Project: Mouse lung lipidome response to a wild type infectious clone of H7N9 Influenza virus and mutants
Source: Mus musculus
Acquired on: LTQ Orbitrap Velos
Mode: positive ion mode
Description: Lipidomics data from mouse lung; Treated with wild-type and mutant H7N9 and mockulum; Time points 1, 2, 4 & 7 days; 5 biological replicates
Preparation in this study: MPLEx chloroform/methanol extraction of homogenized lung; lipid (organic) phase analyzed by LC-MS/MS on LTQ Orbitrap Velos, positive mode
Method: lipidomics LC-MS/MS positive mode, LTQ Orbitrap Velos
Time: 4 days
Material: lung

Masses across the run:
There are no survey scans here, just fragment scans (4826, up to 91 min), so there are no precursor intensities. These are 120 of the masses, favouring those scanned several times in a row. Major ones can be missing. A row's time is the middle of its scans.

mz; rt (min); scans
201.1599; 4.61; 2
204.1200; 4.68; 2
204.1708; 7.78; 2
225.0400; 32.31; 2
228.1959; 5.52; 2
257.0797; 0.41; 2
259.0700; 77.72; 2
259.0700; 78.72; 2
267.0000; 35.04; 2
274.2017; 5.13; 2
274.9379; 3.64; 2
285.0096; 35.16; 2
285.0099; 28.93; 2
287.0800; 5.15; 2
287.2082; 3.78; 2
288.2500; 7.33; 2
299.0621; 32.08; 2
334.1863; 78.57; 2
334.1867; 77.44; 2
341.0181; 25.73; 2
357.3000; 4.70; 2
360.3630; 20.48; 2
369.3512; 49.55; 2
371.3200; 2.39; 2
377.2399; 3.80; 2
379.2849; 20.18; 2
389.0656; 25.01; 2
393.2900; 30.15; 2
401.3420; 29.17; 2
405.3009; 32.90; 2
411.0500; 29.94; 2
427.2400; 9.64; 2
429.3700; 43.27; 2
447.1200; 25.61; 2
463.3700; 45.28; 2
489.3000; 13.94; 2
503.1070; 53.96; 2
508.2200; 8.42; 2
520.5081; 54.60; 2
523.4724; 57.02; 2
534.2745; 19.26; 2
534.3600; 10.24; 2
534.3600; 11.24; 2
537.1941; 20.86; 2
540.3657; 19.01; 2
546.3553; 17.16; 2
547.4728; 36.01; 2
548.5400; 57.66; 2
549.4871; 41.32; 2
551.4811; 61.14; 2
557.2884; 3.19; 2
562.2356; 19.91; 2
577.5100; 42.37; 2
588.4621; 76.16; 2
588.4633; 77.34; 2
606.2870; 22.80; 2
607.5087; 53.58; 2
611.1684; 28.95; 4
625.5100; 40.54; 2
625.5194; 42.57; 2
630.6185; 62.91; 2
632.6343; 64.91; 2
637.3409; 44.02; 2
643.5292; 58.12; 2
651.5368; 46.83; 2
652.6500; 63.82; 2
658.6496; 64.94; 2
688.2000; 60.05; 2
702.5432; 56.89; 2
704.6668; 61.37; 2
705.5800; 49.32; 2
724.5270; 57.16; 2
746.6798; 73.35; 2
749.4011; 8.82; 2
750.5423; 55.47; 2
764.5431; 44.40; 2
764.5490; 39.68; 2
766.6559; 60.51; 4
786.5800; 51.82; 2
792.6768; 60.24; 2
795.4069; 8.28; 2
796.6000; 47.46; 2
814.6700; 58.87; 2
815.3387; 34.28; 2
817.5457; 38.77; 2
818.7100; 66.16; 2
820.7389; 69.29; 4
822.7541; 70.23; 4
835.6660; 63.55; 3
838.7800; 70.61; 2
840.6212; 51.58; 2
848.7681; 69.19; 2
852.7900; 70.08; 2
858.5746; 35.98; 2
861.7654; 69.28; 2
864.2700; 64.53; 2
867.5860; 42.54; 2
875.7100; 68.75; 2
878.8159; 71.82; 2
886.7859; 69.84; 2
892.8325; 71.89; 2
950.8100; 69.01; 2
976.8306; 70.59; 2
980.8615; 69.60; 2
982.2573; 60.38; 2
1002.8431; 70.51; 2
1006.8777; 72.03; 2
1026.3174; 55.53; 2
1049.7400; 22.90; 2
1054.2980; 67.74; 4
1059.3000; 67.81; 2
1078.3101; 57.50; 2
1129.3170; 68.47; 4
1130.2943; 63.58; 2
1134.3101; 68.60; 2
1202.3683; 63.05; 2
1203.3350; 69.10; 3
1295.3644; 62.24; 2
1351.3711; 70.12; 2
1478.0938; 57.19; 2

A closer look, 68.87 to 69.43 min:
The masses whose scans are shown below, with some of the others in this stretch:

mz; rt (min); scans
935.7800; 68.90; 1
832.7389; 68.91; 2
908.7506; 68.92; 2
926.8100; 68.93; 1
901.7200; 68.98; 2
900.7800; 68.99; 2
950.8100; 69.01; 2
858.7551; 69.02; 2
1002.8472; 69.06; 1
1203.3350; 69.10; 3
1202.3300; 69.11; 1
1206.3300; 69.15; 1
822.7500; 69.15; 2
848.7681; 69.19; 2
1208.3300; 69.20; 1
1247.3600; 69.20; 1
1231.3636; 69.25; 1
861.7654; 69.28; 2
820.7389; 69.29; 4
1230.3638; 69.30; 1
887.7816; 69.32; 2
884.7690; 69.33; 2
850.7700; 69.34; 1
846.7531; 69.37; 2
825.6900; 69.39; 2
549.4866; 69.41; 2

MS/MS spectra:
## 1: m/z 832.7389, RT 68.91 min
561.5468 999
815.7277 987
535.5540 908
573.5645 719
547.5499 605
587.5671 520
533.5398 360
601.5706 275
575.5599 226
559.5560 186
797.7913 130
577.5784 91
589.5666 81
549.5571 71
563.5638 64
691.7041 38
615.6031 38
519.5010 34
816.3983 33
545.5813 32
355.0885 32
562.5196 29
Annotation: Tentative composition C52H98NO6+.

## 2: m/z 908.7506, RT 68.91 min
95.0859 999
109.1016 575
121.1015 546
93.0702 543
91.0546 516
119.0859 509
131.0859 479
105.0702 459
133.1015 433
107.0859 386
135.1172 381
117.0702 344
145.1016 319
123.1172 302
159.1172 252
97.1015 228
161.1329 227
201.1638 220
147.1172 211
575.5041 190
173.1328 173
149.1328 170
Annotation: Fragments with one fitting formula: 173.1328 C13H17+, 161.1329 C12H17+, 159.1172 C12H15+, 149.1328 C11H17+, 147.1172 C11H15+, 145.1016 C11H13+, 135.1172 C10H15+, 133.1015 C10H13+, 131.0859 C10H11+, 123.1172 C9H15+, 121.1015 C9H13+, 119.0859 C9H11+, 117.0702 C9H9+, 109.1016 C8H13+, 107.0859 C8H11+, 105.0702 C8H9+, 97.1015 C7H13+, 95.0859 C7H11+, 93.0702 C7H9+, 91.0546 C7H7+.

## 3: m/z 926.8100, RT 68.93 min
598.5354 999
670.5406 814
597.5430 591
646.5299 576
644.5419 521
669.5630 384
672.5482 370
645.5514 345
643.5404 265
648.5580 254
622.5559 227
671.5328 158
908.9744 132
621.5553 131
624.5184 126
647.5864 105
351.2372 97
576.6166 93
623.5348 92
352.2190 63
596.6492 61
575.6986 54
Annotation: Tentative composition C59H106NO6+. What was isolated is the M+2 isotope of that ion.

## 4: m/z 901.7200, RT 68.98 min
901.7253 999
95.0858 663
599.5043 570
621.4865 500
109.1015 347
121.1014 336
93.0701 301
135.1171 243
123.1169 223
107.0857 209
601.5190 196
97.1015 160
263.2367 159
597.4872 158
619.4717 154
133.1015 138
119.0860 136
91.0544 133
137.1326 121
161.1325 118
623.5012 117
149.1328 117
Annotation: Tentative composition C57H98NaO6+.
Annotated peaks:
  91.0544 C7H7+
  93.0701 C7H9+
  95.0858 C7H11+
  97.1015 C7H13+
  107.0857 C8H11+
  109.1015 C8H13+
  119.0860 C9H11+
  121.1014 C9H13+
  123.1169 C9H15+
  133.1015 C10H13+
  135.1171 C10H15+
  137.1326 C10H17+
  149.1328 C11H17+
  161.1325 C12H17+
  263.2367 C18H31O+
  623.5012 C39H68NaO4+
  901.7253 C57H98NaO6+ (precursor)

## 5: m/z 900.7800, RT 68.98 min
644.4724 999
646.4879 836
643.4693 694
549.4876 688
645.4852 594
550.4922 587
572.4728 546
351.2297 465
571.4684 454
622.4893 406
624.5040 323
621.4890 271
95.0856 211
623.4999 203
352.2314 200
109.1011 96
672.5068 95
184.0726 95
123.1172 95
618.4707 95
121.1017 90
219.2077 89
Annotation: Fragments with one fitting formula: 123.1172 C9H15+, 121.1017 C9H13+, 109.1011 C8H13+, 95.0856 C7H11+.

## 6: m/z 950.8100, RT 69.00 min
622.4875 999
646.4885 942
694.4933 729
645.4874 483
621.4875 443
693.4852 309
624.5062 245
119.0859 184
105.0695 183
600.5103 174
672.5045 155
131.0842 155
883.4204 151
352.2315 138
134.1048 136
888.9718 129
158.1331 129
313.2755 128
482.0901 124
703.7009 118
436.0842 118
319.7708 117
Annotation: Composition C59H109NNaO6+; not identified further. Another ion of the same compound would help confirm this.

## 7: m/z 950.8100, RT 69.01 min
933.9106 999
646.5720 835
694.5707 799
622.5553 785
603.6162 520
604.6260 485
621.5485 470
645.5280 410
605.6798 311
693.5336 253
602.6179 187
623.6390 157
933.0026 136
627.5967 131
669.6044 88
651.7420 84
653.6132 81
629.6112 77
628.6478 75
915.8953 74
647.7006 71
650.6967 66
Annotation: Tentative composition C59H109NNaO6+. Another ion of the same compound would help confirm this.

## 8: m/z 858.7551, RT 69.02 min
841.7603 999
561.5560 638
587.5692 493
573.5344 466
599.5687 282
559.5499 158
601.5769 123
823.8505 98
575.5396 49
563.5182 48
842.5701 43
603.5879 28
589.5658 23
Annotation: Composition C54H100NO6+; not identified further. This scan alone may not settle the call.

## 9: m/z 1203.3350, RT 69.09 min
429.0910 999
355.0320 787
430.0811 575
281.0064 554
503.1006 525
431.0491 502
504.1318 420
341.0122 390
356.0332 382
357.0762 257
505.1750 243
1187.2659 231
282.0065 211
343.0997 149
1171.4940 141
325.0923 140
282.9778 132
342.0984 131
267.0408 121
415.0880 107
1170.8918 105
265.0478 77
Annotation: Reads as siloxane background ion. This scan alone may not settle the call. Confidence 0.93.

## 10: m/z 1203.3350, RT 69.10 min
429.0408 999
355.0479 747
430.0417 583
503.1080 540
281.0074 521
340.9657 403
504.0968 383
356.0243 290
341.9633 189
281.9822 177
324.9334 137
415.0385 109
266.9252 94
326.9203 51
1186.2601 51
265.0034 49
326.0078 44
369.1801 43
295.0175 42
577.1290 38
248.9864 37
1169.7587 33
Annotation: Reads as siloxane background ion. This scan alone may not settle the call. Confidence 0.93.

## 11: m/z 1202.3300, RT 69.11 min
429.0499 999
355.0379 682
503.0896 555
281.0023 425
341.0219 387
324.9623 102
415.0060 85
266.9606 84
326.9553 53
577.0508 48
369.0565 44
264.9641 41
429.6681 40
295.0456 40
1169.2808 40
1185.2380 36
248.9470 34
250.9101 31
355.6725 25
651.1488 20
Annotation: Reads as siloxane background ion. This scan alone may not settle the call. Confidence 0.93.

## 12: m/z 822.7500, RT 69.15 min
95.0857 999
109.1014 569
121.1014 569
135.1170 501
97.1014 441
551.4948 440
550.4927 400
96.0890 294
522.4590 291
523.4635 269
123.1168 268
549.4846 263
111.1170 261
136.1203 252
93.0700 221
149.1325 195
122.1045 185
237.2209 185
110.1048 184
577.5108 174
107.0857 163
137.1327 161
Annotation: Tentative composition C51H98NO6+.

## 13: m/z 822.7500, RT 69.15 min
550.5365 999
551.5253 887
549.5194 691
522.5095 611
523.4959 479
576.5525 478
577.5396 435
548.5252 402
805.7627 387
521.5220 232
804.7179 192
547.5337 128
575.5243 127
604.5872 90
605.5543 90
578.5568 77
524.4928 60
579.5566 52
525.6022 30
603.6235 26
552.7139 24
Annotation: Tentative composition C51H100NO6+. This scan alone may not settle the call.

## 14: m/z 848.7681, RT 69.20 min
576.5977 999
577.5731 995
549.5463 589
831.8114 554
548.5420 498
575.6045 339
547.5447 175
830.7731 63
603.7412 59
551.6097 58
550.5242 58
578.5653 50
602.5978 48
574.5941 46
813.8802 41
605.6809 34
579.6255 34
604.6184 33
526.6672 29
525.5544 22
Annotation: Composition C53H102NO6+; not identified further. This scan alone may not settle the call.

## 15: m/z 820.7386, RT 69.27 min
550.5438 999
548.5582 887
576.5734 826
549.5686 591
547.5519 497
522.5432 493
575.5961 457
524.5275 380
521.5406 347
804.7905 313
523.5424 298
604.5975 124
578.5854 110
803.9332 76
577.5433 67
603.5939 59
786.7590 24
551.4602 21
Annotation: Tentative composition C51H98NO6+. This scan alone may not settle the call.

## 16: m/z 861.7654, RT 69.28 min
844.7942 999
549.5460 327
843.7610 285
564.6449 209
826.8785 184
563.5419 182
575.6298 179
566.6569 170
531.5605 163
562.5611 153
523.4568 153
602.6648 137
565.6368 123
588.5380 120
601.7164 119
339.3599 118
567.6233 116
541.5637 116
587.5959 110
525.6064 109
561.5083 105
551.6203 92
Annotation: Composition C53H101N2O6+; not identified further. Another ion of the same compound would help confirm this.

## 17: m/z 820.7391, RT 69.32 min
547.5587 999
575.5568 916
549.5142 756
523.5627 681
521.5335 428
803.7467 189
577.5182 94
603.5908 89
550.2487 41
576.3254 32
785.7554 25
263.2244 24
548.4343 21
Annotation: Tentative composition C51H98NO6+.

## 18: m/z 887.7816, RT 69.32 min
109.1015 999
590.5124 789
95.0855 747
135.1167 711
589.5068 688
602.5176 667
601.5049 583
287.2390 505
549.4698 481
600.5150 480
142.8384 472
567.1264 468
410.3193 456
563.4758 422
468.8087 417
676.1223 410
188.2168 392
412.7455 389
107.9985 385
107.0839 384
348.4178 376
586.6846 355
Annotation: Tentative composition C55H103N2O6+. Another ion of the same compound would help confirm this.

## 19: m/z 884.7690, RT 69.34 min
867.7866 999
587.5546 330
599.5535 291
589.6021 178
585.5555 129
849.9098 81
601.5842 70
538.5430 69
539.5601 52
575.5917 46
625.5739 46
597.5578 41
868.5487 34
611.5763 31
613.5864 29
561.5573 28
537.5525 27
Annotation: Tentative composition C56H102NO6+. This scan alone may not settle the call. Much of the strong signal is not assigned to this ion.

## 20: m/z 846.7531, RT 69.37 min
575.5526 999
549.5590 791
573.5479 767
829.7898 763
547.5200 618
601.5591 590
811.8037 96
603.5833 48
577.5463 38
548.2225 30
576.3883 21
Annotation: Tentative composition C53H100NO6+. This scan alone may not settle the call.

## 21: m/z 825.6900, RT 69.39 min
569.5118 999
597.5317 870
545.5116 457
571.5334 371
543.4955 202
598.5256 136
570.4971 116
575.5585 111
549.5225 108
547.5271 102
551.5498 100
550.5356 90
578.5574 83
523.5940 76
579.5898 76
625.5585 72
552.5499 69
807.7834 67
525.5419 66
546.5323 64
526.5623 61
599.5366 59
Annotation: Tentative composition C51H94NaO6+. This scan alone may not settle the call.

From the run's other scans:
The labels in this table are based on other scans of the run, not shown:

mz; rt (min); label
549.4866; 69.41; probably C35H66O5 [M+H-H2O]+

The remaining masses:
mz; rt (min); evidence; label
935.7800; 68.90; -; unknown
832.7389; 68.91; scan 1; tentatively C52H98NO6+
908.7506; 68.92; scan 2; unknown
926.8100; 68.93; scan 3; perhaps an isotope peak of C59H106NO6+
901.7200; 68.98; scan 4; tentatively C57H98NaO6+
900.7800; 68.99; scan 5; unknown
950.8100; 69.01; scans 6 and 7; probably C59H109NNaO6+
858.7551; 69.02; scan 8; probably C54H100NO6+
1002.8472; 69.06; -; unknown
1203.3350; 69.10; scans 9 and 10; probably a siloxane background ion
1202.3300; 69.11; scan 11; probably a siloxane background ion
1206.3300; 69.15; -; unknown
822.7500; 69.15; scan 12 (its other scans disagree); perhaps an isotope peak of C51H98NO6+
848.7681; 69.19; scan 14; probably C53H102NO6+
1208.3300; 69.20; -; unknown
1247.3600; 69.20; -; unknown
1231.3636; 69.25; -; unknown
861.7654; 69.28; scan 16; probably C53H101N2O6+
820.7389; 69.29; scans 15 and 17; tentatively C51H98NO6+
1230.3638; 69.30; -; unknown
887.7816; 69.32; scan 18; tentatively C55H103N2O6+
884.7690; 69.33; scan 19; tentatively C56H102NO6+ (the spectrum may be mixed)
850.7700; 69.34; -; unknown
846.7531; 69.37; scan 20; tentatively C53H100NO6+
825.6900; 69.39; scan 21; tentatively C51H94NaO6+